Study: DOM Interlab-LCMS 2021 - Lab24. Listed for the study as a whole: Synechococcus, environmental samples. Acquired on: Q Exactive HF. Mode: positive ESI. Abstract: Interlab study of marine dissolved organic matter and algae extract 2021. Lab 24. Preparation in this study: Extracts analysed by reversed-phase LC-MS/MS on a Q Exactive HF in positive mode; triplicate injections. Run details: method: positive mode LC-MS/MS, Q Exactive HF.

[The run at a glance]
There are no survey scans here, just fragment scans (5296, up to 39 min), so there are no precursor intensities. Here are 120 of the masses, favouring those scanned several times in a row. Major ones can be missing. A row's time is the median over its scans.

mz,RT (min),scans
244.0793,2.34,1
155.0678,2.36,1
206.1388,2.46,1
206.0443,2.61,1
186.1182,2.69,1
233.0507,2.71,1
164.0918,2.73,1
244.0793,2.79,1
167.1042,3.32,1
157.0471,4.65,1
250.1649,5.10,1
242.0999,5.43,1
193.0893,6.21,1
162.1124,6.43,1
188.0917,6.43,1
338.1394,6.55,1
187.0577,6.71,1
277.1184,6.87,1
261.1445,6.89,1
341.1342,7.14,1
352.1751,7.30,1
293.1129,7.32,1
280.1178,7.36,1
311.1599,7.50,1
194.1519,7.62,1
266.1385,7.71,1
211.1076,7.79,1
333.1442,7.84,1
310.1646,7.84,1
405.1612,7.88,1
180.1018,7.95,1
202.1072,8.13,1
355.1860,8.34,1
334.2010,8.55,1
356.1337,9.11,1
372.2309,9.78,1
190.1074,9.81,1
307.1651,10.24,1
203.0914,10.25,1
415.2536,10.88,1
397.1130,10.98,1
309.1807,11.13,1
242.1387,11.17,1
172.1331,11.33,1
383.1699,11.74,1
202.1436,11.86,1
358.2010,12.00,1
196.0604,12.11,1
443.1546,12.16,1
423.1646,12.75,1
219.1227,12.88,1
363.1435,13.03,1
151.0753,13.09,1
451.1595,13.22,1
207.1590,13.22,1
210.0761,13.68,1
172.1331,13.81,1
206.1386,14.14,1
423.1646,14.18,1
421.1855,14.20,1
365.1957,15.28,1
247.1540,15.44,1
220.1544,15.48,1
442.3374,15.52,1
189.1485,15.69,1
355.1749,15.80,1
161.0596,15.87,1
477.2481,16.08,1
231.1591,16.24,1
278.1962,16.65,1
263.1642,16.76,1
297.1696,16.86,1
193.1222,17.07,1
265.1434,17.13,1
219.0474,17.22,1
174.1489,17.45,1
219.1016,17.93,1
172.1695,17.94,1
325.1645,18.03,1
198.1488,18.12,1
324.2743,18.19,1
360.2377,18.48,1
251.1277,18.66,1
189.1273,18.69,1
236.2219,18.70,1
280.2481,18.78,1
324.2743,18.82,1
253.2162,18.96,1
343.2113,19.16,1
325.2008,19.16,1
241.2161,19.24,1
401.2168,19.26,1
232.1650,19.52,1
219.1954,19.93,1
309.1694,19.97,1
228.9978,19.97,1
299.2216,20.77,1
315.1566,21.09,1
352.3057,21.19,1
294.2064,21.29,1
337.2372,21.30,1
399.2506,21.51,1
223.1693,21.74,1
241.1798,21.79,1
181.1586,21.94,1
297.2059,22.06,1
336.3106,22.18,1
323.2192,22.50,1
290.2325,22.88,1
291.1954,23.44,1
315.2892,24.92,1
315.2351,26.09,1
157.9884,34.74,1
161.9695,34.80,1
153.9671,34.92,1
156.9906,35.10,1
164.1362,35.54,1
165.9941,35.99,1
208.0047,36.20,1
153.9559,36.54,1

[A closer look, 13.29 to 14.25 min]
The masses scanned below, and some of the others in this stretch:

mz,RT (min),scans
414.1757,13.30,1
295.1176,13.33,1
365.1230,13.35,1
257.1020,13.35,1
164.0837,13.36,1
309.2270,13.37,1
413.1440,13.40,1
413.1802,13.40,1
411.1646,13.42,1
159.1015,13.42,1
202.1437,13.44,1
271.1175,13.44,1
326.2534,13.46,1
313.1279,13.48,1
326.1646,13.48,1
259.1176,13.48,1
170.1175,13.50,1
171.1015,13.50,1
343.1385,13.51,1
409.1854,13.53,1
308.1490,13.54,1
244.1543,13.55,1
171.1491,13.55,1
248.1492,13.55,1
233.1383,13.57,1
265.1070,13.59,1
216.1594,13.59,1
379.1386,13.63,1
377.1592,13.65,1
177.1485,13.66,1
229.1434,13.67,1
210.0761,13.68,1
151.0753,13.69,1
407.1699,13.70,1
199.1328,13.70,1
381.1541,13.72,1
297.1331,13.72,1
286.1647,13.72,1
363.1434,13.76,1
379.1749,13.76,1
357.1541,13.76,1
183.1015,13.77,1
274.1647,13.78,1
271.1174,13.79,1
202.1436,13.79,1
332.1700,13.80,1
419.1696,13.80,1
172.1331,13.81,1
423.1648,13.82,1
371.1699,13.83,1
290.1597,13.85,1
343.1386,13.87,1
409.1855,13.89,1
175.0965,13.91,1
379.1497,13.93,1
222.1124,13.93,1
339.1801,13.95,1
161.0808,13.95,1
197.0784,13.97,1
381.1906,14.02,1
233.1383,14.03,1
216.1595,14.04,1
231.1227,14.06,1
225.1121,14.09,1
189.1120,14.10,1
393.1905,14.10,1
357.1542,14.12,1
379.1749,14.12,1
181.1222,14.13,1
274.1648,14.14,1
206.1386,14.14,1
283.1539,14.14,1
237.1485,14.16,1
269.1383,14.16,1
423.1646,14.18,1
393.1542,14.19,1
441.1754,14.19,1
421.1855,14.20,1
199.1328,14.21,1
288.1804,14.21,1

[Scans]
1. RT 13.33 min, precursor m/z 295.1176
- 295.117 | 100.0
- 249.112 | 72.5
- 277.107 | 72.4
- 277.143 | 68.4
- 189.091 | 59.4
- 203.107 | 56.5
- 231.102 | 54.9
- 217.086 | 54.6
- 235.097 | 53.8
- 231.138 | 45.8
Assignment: Likely formula C15H18O6 ([M+H]+, ion C15H19O6+).
Annotated peaks: 295.117 = C15H19O6+ precursor | 277.107 = C15H17O5+ loss of H2O | 249.112 = C14H17O4+ loss of CH2O2 | 235.097 = C13H15O4+ loss of C2H4O2 | 231.102 = C14H15O3+ loss of CH2O2 + H2O | 217.086 = C13H13O3+ loss of C2H6O3 | 203.107 = C13H15O2+ loss of C2H4O4 | 189.091 = C12H13O2+
Possible structures for C15H18O6 [M+H]+ (probability): COC1=C2C3OC(=O)C(C)C3C(O)C(O)C2(C)C=CC1=O (0.08) | Merrilactone A, CC12OC3C4(C)C(=O)OCC4(C)C4(CC1O)OC(=O)CC324 (0.05) | something else (0.87)

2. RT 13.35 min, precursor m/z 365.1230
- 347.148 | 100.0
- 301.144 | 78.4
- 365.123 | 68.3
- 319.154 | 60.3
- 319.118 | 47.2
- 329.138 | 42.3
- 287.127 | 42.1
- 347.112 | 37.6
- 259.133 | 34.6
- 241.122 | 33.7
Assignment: Tentative composition C18H21O8+.
Annotated peaks: 365.123 = C18H21O8+ precursor | 347.112 = C18H19O7+ loss of H2O | 319.118 = C17H19O6+ loss of CH2O2 | 287.127 = C17H19O4+ loss of CH2O4 | 259.133 = C16H19O3+ | 241.122 = C16H17O2+

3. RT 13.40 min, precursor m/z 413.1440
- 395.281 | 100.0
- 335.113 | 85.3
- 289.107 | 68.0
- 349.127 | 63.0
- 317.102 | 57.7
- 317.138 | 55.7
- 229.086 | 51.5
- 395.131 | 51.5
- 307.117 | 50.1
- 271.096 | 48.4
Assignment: Likely formula C19H24O10 ([M+H]+, ion C19H25O10+).
Annotated peaks: 335.113 = C17H19O7+ loss of C2H6O3 | 317.138 = C18H21O5+ loss of CH4O5 | 317.102 = C17H17O6+ | 289.107 = C16H17O5+ | 271.096 = C16H15O4+ | 229.086 = C14H13O3+

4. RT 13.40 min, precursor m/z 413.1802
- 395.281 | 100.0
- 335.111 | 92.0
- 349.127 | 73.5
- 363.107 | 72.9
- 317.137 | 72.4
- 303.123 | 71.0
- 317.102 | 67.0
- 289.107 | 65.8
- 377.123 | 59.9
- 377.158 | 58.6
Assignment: Likely formula C20H28O9 ([M+H]+, ion C20H29O9+).

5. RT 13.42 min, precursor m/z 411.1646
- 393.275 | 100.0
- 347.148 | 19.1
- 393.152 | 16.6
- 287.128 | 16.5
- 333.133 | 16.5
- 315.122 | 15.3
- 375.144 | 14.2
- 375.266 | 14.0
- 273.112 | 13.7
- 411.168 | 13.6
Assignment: Likely formula C20H26O9 ([M+H]+, ion C20H27O9+).

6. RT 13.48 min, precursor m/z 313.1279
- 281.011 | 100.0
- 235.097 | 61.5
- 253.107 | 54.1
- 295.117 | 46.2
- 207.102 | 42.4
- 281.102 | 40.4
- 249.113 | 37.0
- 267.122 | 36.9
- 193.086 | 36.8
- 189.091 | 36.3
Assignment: Likely formula C15H20O7 ([M+H]+, ion C15H21O7+).
Annotated peaks: 295.117 = C15H19O6+ loss of H2O | 281.102 = C14H17O6+ loss of CH4O | 267.122 = C14H19O5+ loss of CH2O2 | 253.107 = C13H17O5+ loss of C2H4O2 | 249.113 = C14H17O4+ loss of CH2O2 + H2O | 235.097 = C13H15O4+ loss of C2H6O3 | 207.102 = C12H15O3+ | 193.086 = C11H13O3+ | 189.091 = C12H13O2+

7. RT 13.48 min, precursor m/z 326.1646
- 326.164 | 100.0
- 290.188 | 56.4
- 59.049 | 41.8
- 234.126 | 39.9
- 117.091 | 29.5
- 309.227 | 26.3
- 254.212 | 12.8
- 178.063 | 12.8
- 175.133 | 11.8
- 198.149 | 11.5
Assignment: Likely calcium adduct ion: CaC15H28NO4+.

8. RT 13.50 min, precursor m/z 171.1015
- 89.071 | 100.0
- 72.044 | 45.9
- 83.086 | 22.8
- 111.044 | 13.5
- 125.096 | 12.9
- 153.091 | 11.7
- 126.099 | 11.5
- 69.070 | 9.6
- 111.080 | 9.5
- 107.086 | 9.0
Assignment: Composition C9H15O3+; not identified further. This scan alone may not settle the call.

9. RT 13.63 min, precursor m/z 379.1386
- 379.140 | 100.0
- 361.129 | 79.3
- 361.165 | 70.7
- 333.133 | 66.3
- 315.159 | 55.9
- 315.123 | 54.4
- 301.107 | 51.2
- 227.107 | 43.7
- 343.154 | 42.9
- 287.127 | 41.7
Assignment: Composition C19H23O8+; not identified further.
Annotated peaks: 379.140 = C19H23O8+ precursor | 361.129 = C19H21O7+ loss of H2O | 333.133 = C18H21O6+ loss of CH2O2 | 315.123 = C18H19O5+ loss of CH2O2 + H2O | 301.107 = C17H17O5+ loss of C2H6O3 | 287.127 = C17H19O4+ loss of C2H4O4 | 227.107 = C15H15O2+

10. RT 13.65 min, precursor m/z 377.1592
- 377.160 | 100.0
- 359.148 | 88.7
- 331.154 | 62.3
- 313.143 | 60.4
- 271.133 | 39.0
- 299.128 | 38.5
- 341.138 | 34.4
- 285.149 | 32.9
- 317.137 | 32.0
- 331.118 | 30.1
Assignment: Likely formula C20H24O7 ([M+H]+, ion C20H25O7+).
Annotated peaks: 377.160 = C20H25O7+ precursor | 359.148 = C20H23O6+ loss of H2O | 341.138 = C20H21O5+ loss of 2 H2O | 331.154 = C19H23O5+ loss of CH2O2 | 331.118 = C18H19O6+ loss of C2H6O | 313.143 = C19H21O4+ loss of CH2O2 + H2O | 299.128 = C18H19O4+ loss of C2H6O3 | 285.149 = C18H21O3+ loss of C2H4O4 | 271.133 = C17H19O3+

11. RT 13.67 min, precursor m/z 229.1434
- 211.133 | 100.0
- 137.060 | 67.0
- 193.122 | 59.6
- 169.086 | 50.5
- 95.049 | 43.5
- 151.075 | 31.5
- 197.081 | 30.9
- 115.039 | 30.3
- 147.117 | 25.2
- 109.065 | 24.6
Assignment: Likely formula C12H20O4 ([M+H]+, ion C12H21O4+).
Annotated peaks: 211.133 = C12H19O3+ loss of H2O | 193.122 = C12H17O2+ loss of 2 H2O | 169.086 = C9H13O3+ loss of C3H8O | 151.075 = C9H11O2+ | 147.117 = C11H15+ | 115.039 = C5H7O3+ | 109.065 = C7H9O+ | 95.049 = C6H7O+

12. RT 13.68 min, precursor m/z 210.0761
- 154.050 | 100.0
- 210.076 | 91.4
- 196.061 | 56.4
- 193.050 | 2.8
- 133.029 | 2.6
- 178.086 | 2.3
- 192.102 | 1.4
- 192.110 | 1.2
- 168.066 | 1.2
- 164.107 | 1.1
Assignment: Composition C10H12NO4+; not identified further.
Annotated peaks: 210.076 = C10H12NO4+ precursor | 196.061 = C9H10NO4+ loss of CH2 | 154.050 = C7H8NO3+ loss of C3H4O

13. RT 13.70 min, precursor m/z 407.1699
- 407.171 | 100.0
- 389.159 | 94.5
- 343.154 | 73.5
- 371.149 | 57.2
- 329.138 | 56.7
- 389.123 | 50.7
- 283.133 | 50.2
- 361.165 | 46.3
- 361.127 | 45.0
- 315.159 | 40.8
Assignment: Likely formula C21H26O8 ([M+H]+, ion C21H27O8+).
Annotated peaks: 407.171 = C21H27O8+ precursor | 389.159 = C21H25O7+ loss of H2O | 371.149 = C21H23O6+ loss of 2 H2O | 361.165 = C20H25O6+ loss of CH2O2 | 343.154 = C20H23O5+ loss of CH2O2 + H2O | 329.138 = C19H21O5+ loss of C2H6O3 | 315.159 = C19H23O4+ loss of C2H4O4 | 283.133 = C18H19O3+

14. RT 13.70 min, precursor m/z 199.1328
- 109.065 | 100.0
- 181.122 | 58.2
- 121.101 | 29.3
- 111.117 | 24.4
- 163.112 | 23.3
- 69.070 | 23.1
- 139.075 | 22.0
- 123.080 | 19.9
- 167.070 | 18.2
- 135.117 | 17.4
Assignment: Composition C11H19O3+; not identified further.
Annotated peaks: 181.122 = C11H17O2+ loss of H2O | 163.112 = C11H15O+ loss of 2 H2O | 139.075 = C8H11O2+ loss of C3H8O | 135.117 = C10H15+ loss of CH2O2 + H2O | 123.080 = C8H11O+ loss of C3H8O2 | 121.101 = C9H13+ loss of C2H6O3 | 111.117 = C8H15+ loss of C3H4O3 | 109.065 = C7H9O+ loss of C4H10O2 | 69.070 = C5H9+

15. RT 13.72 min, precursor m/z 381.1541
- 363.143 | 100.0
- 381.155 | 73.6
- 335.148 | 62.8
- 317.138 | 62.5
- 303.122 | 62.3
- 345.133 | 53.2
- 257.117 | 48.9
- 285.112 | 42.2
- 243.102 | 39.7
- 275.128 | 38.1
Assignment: Likely formula C19H24O8 ([M+H]+, ion C19H25O8+).
Annotated peaks: 381.155 = C19H25O8+ precursor | 363.143 = C19H23O7+ loss of H2O | 345.133 = C19H21O6+ loss of 2 H2O | 335.148 = C18H23O6+ loss of CH2O2 | 317.138 = C18H21O5+ loss of CH2O2 + H2O | 303.122 = C17H19O5+ loss of C2H6O3 | 285.112 = C17H17O4+ | 275.128 = C16H19O4+ | 257.117 = C16H17O3+ | 243.102 = C15H15O3+

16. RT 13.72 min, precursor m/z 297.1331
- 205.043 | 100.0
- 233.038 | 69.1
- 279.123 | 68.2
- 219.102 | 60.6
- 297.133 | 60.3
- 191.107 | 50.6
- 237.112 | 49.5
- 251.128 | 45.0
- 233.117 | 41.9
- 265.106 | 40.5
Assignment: Likely formula C15H20O6 ([M+H]+, ion C15H21O6+).
Annotated peaks: 297.133 = C15H21O6+ precursor | 279.123 = C15H19O5+ loss of H2O | 265.106 = C14H17O5+ loss of CH4O | 251.128 = C14H19O4+ loss of CH2O2 | 237.112 = C13H17O4+ loss of C2H4O2 | 233.117 = C14H17O3+ loss of CH2O2 + H2O | 219.102 = C13H15O3+ loss of C2H6O3 | 191.107 = C12H15O2+

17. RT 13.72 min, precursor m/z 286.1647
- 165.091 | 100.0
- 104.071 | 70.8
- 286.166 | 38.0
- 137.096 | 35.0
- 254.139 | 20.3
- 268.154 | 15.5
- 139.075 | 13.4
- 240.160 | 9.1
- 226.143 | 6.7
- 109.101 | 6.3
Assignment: Composition C14H24NO5+; not identified further.
Annotated peaks: 286.166 = C14H24NO5+ precursor | 268.154 = C14H22NO4+ loss of H2O | 254.139 = C13H20NO4+ loss of CH4O | 240.160 = C13H22NO3+ loss of CH2O2 | 226.143 = C12H20NO3+ loss of C2H4O2 | 165.091 = C10H13O2+ | 139.075 = C8H11O2+ | 137.096 = C9H13O+ | 109.101 = C8H13+ | 104.071 = C4H10NO2+

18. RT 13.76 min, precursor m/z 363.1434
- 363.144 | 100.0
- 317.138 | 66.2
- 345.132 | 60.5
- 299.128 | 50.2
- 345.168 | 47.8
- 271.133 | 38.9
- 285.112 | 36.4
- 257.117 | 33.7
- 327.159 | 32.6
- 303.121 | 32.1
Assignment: Likely formula C19H22O7 ([M+H]+, ion C19H23O7+).
Annotated peaks: 363.144 = C19H23O7+ precursor | 317.138 = C18H21O5+ loss of CH2O2 | 299.128 = C18H19O4+ loss of CH2O2 + H2O | 285.112 = C17H17O4+ loss of C2H6O3 | 271.133 = C17H19O3+ loss of C2H4O4 | 257.117 = C16H17O3+
Possible structures for C19H22O7 [M+H]+ (probability): Nagilactone C, CC(C)c1oc(=O)cc2c1C(O)C1OC(=O)C3(C)C(O)C4OC4C2(C)C13 (0.13) | something else (0.87)

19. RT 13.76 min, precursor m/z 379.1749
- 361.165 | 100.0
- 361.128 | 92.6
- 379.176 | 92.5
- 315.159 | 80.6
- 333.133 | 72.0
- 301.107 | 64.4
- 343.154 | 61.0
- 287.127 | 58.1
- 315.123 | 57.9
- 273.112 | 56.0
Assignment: Likely formula C20H26O7 ([M+H]+, ion C20H27O7+).
Annotated peaks: 379.176 = C20H27O7+ precursor | 361.165 = C20H25O6+ loss of H2O | 343.154 = C20H23O5+ loss of 2 H2O | 333.133 = C18H21O6+ loss of C2H6O | 315.159 = C19H23O4+ loss of CH2O2 + H2O | 315.123 = C18H19O5+ | 301.107 = C17H17O5+ | 287.127 = C17H19O4+ loss of C3H8O3 | 273.112 = C16H17O4+

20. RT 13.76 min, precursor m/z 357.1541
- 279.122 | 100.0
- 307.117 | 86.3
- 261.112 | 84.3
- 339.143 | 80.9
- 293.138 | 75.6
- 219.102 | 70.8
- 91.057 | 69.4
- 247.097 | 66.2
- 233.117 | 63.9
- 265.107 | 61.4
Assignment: Likely formula C17H24O8 ([M+H]+, ion C17H25O8+).
Annotated peaks: 339.143 = C17H23O7+ loss of H2O | 307.117 = C16H19O6+ | 293.138 = C16H21O5+ loss of CH2O2 + H2O | 279.122 = C15H19O5+ loss of C2H6O3 | 265.107 = C14H17O5+ loss of C3H8O3 | 261.112 = C15H17O4+ | 247.097 = C14H15O4+ | 233.117 = C14H17O3+ | 219.102 = C13H15O3+

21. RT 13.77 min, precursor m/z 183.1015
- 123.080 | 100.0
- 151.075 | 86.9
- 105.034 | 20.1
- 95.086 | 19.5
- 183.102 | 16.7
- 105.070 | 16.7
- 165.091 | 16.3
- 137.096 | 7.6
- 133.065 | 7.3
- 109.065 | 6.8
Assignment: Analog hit: Vanylglycol | COc1cc(C(O)CO)ccc1O | [M+H-H2O]+ | delta +16.0313 | +CH4. That gives C10H15O3+. Treat the relationship as a lead only.
Annotated peaks: 183.102 = C10H15O3+ precursor | 165.091 = C10H13O2+ loss of H2O | 151.075 = C9H11O2+ loss of CH4O | 137.096 = C9H13O+ loss of CH2O2 | 123.080 = C8H11O+ loss of C2H4O2 | 109.065 = C7H9O+ loss of C3H6O2 | 95.086 = C7H11+ loss of C3H4O3

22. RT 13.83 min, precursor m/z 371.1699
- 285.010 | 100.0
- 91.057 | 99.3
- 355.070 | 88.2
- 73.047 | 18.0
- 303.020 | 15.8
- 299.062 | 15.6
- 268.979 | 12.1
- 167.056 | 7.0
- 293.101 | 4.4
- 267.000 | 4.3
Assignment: Likely siloxane background ion.

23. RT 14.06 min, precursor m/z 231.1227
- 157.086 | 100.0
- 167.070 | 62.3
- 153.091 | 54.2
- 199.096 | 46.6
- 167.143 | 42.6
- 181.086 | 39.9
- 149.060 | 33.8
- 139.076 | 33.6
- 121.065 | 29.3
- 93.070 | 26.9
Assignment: Likely formula C11H18O5 ([M+H]+, ion C11H19O5+).
Annotated peaks: 199.096 = C10H15O4+ loss of CH4O | 181.086 = C10H13O3+ | 167.070 = C9H11O3+ | 157.086 = C8H13O3+ loss of C3H6O2 | 153.091 = C9H13O2+ loss of C2H6O3 | 149.060 = C9H9O2+ | 139.076 = C8H11O2+ loss of C3H8O3 | 121.065 = C8H9O+ | 93.070 = C7H9+

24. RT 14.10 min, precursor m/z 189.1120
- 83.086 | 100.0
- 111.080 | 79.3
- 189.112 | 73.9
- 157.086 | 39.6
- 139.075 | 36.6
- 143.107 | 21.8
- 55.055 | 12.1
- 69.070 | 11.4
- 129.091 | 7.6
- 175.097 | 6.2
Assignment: Composition C9H17O4+; not identified further.
Annotated peaks: 189.112 = C9H17O4+ precursor | 175.097 = C8H15O4+ loss of CH2 | 157.086 = C8H13O3+ loss of CH4O | 143.107 = C8H15O2+ loss of CH2O2 | 139.075 = C8H11O2+ | 129.091 = C7H13O2+ loss of C2H4O2 | 111.080 = C7H11O+ loss of C2H6O3 | 83.086 = C6H11+ | 69.070 = C5H9+ | 55.055 = C4H7+

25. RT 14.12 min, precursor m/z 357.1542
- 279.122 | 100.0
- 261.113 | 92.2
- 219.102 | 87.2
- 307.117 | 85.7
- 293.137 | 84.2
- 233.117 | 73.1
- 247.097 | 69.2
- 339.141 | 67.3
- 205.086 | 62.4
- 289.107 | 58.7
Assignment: Likely formula C17H24O8 ([M+H]+, ion C17H25O8+).
Annotated peaks: 307.117 = C16H19O6+ | 289.107 = C16H17O5+ | 279.122 = C15H19O5+ loss of C2H6O3 | 261.113 = C15H17O4+ | 247.097 = C14H15O4+ | 233.117 = C14H17O3+ | 219.102 = C13H15O3+ | 205.086 = C12H13O3+

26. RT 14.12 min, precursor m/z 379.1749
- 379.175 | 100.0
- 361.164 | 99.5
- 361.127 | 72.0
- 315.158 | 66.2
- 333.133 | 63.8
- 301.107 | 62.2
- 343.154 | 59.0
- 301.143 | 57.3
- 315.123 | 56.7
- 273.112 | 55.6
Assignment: Likely formula C20H26O7 ([M+H]+, ion C20H27O7+).
Annotated peaks: 379.175 = C20H27O7+ precursor | 361.164 = C20H25O6+ loss of H2O | 343.154 = C20H23O5+ loss of 2 H2O | 333.133 = C18H21O6+ loss of C2H6O | 315.158 = C19H23O4+ loss of CH2O2 + H2O | 315.123 = C18H19O5+ | 301.143 = C18H21O4+ loss of C2H6O3 | 301.107 = C17H17O5+ | 273.112 = C16H17O4+

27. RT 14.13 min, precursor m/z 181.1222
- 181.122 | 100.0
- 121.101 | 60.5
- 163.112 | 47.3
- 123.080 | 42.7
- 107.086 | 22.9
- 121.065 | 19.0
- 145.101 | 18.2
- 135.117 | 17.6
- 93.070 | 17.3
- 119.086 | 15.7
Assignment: Composition C11H17O2+; not identified further.
Annotated peaks: 181.122 = C11H17O2+ precursor | 163.112 = C11H15O+ loss of H2O | 145.101 = C11H13+ loss of 2 H2O | 135.117 = C10H15+ loss of CH2O2 | 123.080 = C8H11O+ loss of C3H6O | 121.101 = C9H13+ loss of C2H4O2 | 121.065 = C8H9O+ loss of C3H8O | 119.086 = C9H11+ loss of C2H6O2 | 107.086 = C8H11+ loss of C3H6O2 | 93.070 = C7H9+ loss of C4H8O2

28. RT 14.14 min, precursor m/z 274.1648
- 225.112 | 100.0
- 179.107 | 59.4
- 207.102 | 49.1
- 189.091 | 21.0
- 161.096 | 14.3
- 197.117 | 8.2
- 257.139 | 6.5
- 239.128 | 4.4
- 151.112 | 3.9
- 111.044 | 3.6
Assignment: Composition C13H24NO5+; not identified further.
Annotated peaks: 257.139 = C13H21O5+ loss of NH3 | 239.128 = C13H19O4+ loss of H2O + NH3 | 225.112 = C12H17O4+ | 207.102 = C12H15O3+ | 197.117 = C11H17O3+ loss of C2H7NO2 | 189.091 = C12H13O2+ | 179.107 = C11H15O2+ | 161.096 = C11H13O+

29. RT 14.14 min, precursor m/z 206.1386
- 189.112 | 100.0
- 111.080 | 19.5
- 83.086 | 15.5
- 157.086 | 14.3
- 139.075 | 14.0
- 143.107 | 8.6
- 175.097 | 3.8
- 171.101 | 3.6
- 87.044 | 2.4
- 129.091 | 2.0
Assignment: Likely formula C9H16O4 ([M+NH4]+, ion C9H20NO4+).
Annotated peaks: 189.112 = C9H17O4+ loss of NH3 | 157.086 = C8H13O3+ | 143.107 = C8H15O2+ loss of CH5NO2 | 139.075 = C8H11O2+ | 111.080 = C7H11O+ | 83.086 = C6H11+
Possible structures for C9H16O4 [M+NH4]+ (probability): Suberic acid monomethyl ester, COC(=O)CCCCCCC(=O)O (0.13) | Azelaic acid, O=C(O)CCCCCCCC(=O)O (0.09) | something else (0.78)

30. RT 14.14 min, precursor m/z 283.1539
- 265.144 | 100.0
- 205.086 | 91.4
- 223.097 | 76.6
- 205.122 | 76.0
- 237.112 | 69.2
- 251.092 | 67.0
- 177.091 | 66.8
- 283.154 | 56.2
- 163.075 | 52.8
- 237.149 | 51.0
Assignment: Likely formula C15H22O5 ([M+H]+, ion C15H23O5+).
Annotated peaks: 283.154 = C15H23O5+ precursor | 265.144 = C15H21O4+ loss of H2O | 237.149 = C14H21O3+ loss of CH2O2 | 237.112 = C13H17O4+ loss of C2H6O | 223.097 = C12H15O4+ loss of C3H8O | 205.122 = C13H17O2+ loss of C2H6O3 | 205.086 = C12H13O3+ | 177.091 = C11H13O2+ | 163.075 = C10H11O2+

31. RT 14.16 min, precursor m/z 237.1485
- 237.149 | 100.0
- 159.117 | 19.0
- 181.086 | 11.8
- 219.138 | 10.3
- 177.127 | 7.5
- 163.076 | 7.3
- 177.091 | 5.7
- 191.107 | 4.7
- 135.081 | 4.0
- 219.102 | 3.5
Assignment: Composition C14H21O3+; not identified further.
Annotated peaks: 237.149 = C14H21O3+ precursor | 219.138 = C14H19O2+ loss of H2O | 191.107 = C12H15O2+ loss of C2H6O | 181.086 = C10H13O3+ loss of C4H8 | 177.127 = C12H17O+ loss of C2H4O2 | 177.091 = C11H13O2+ loss of C3H8O | 163.076 = C10H11O2+ loss of C4H10O | 159.117 = C12H15+ loss of C2H6O3 | 135.081 = C9H11O+

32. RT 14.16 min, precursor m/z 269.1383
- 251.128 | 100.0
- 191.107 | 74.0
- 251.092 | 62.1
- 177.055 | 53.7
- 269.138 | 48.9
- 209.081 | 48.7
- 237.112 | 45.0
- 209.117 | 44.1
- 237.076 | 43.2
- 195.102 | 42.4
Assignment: Likely formula C14H20O5 ([M+H]+, ion C14H21O5+).
Annotated peaks: 269.138 = C14H21O5+ precursor | 251.128 = C14H19O4+ loss of H2O | 237.112 = C13H17O4+ loss of CH4O | 209.117 = C12H17O3+ loss of C2H4O2 | 209.081 = C11H13O4+ loss of C3H8O | 195.102 = C11H15O3+ loss of C3H6O2 | 191.107 = C12H15O2+ loss of C2H6O3

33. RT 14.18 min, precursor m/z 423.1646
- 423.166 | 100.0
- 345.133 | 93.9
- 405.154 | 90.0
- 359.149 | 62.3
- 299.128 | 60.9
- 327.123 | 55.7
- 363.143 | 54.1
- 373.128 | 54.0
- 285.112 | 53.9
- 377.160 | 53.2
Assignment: Composition C21H27O9+; not identified further.
Annotated peaks: 423.166 = C21H27O9+ precursor | 405.154 = C21H25O8+ loss of H2O | 377.160 = C20H25O7+ loss of CH2O2 | 373.128 = C20H21O7+ | 363.143 = C19H23O7+ loss of C2H4O2 | 359.149 = C20H23O6+ loss of CH2O2 + H2O | 345.133 = C19H21O6+ loss of C2H6O3 | 327.123 = C19H19O5+ | 299.128 = C18H19O4+ | 285.112 = C17H17O4+

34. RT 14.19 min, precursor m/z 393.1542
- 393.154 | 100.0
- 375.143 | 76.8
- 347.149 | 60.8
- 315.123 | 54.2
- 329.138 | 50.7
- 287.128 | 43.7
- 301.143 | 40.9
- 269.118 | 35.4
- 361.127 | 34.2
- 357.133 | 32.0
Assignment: Likely formula C20H24O8 ([M+H]+, ion C20H25O8+).
Annotated peaks: 393.154 = C20H25O8+ precursor | 375.143 = C20H23O7+ loss of H2O | 357.133 = C20H21O6+ loss of 2 H2O | 347.149 = C19H23O6+ loss of CH2O2 | 329.138 = C19H21O5+ loss of CH2O2 + H2O | 315.123 = C18H19O5+ loss of C2H6O3 | 301.143 = C18H21O4+ loss of C2H4O4 | 287.128 = C17H19O4+ | 269.118 = C17H17O3+

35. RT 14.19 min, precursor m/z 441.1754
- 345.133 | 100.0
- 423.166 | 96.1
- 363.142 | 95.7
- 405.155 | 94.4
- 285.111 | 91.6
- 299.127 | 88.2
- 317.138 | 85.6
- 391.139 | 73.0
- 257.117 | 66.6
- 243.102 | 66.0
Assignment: Likely formula C21H28O10 ([M+H]+, ion C21H29O10+).
Annotated peaks: 423.166 = C21H27O9+ loss of H2O | 405.155 = C21H25O8+ loss of 2 H2O | 391.139 = C20H23O8+ | 345.133 = C19H21O6+ | 317.138 = C18H21O5+ | 299.127 = C18H19O4+ | 257.117 = C16H17O3+ | 243.102 = C15H15O3+

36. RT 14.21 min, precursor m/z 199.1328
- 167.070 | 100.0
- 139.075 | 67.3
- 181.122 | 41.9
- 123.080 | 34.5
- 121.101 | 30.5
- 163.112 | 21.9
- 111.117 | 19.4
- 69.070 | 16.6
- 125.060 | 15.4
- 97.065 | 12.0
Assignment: Likely formula C11H18O3 ([M+H]+, ion C11H19O3+).
Annotated peaks: 181.122 = C11H17O2+ loss of H2O | 163.112 = C11H15O+ loss of 2 H2O | 139.075 = C8H11O2+ loss of C3H8O | 125.060 = C7H9O2+ loss of C4H10O | 123.080 = C8H11O+ loss of C3H8O2 | 121.101 = C9H13+ loss of C2H6O3 | 111.117 = C8H15+ loss of C3H4O3 | 97.065 = C6H9O+ | 69.070 = C5H9+

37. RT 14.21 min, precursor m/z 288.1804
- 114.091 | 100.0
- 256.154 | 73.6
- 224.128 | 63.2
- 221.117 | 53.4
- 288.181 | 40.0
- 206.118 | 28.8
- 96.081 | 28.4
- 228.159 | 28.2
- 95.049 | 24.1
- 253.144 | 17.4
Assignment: Composition C14H26NO5+; not identified further.
Annotated peaks: 288.181 = C14H26NO5+ precursor | 256.154 = C13H22NO4+ loss of CH4O | 253.144 = C14H21O4+ loss of H2O + NH3 | 228.159 = C12H22NO3+ loss of C2H4O2 | 224.128 = C12H18NO3+ | 221.117 = C13H17O3+ | 206.118 = C12H16NO2+ | 114.091 = C6H12NO+ | 96.081 = C6H10N+ | 95.049 = C6H7O+

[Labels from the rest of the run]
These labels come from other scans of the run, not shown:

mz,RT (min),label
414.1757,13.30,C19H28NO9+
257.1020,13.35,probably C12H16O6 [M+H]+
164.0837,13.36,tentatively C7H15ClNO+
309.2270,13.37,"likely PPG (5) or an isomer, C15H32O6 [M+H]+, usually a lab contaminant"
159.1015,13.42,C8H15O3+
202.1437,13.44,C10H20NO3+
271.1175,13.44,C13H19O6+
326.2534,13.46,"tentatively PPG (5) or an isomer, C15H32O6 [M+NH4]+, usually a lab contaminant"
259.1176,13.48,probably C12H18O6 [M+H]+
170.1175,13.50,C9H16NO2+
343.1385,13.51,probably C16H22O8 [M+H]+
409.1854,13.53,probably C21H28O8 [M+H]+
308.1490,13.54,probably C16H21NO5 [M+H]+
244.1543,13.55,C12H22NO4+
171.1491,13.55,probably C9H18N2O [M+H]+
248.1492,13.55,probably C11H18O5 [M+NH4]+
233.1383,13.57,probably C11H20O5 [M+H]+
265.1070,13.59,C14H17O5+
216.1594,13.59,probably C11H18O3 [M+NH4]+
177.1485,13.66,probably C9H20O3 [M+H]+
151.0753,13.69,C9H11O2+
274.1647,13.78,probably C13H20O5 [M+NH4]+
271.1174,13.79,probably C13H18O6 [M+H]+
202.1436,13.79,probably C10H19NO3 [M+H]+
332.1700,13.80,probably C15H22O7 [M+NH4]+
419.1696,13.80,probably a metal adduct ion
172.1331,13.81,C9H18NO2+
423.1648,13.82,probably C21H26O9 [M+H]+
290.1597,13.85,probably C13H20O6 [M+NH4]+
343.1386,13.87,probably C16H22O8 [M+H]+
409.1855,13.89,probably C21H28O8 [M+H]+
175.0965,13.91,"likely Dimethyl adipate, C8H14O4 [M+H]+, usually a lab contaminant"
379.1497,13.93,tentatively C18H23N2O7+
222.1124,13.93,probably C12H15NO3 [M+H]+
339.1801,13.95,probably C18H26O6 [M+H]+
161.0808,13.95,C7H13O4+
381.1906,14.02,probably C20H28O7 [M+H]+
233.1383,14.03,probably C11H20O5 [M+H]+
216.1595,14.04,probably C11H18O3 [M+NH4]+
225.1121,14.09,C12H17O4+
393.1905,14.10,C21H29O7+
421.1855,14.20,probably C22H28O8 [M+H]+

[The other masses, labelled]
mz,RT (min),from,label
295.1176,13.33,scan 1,probably C15H18O6 [M+H]+
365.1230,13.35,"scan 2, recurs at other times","tentatively C18H21O8+ (perhaps background, or a peak's tail)"
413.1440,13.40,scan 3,probably C19H24O10 [M+H]+
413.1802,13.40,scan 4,probably C20H28O9 [M+H]+
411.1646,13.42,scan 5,probably C20H26O9 [M+H]+
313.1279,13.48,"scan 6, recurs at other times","probably C15H20O7 [M+H]+ (perhaps background, or a peak's tail)"
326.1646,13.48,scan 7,probably a calcium adduct ion
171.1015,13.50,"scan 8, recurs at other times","probably C9H15O3+ (perhaps background, or a peak's tail)"
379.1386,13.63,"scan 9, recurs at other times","C19H23O8+ (perhaps background, or a peak's tail)"
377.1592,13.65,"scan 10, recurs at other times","probably C20H24O7 [M+H]+ (perhaps background, or a peak's tail)"
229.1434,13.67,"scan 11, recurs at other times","probably C12H20O4 [M+H]+ (perhaps background, or a peak's tail)"
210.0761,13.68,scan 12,C10H12NO4+
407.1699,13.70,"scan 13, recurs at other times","probably C21H26O8 [M+H]+ (perhaps background, or a peak's tail)"
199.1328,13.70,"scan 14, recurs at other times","C11H19O3+ (perhaps background, or a peak's tail)"
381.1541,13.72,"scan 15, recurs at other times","probably C19H24O8 [M+H]+ (perhaps background, or a peak's tail)"
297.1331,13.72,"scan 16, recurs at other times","probably C15H20O6 [M+H]+ (perhaps background, or a peak's tail)"
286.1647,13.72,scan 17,C14H24NO5+
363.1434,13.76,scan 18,probably C19H22O7 [M+H]+
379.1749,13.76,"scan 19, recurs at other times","probably C20H26O7 [M+H]+ (perhaps background, or a peak's tail)"
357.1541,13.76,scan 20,probably C17H24O8 [M+H]+
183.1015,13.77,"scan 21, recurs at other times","C10H15O3+ (perhaps background, or a peak's tail)"
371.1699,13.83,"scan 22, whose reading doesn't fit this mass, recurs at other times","unknown (perhaps background, or a peak's tail)"
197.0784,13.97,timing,"probably [M+Na]+ of the molecule that gives 175.0965 (likely Dimethyl adipate), usually a lab contaminant"
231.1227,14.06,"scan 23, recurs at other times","probably C11H18O5 [M+H]+ (perhaps background, or a peak's tail)"
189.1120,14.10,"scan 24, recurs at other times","C9H17O4+ (perhaps background, or a peak's tail)"
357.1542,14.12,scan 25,probably C17H24O8 [M+H]+
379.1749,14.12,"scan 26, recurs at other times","probably C20H26O7 [M+H]+ (perhaps background, or a peak's tail)"
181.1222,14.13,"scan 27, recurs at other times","C11H17O2+ (perhaps background, or a peak's tail)"
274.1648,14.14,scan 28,C13H24NO5+
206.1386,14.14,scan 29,probably C9H16O4 [M+NH4]+
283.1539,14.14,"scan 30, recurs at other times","probably C15H22O5 [M+H]+ (perhaps background, or a peak's tail)"
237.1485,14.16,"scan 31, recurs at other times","C14H21O3+ (perhaps background, or a peak's tail)"
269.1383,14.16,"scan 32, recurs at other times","probably C14H20O5 [M+H]+ (perhaps background, or a peak's tail)"
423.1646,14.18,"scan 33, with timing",probably [M+H-H2O]+ of the molecule that gives 441.1754 (C21H28O10)
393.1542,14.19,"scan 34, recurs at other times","probably C20H24O8 [M+H]+ (perhaps background, or a peak's tail)"
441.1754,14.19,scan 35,probably C21H28O10 [M+H]+
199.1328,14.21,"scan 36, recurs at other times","probably C11H18O3 [M+H]+ (perhaps background, or a peak's tail)"
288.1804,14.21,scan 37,C14H26NO5+

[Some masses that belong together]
- At 13.91 min, 2 masses probably come from one molecule, likely Dimethyl adipate (C8H14O4), usually a lab contaminant: 175.0965 [M+H]+ and 197.0784 [M+Na]+.
- At 14.19 min, 2 masses probably come from one molecule, C21H28O10: 441.1754 [M+H]+ and 423.1646 [M+H-H2O]+.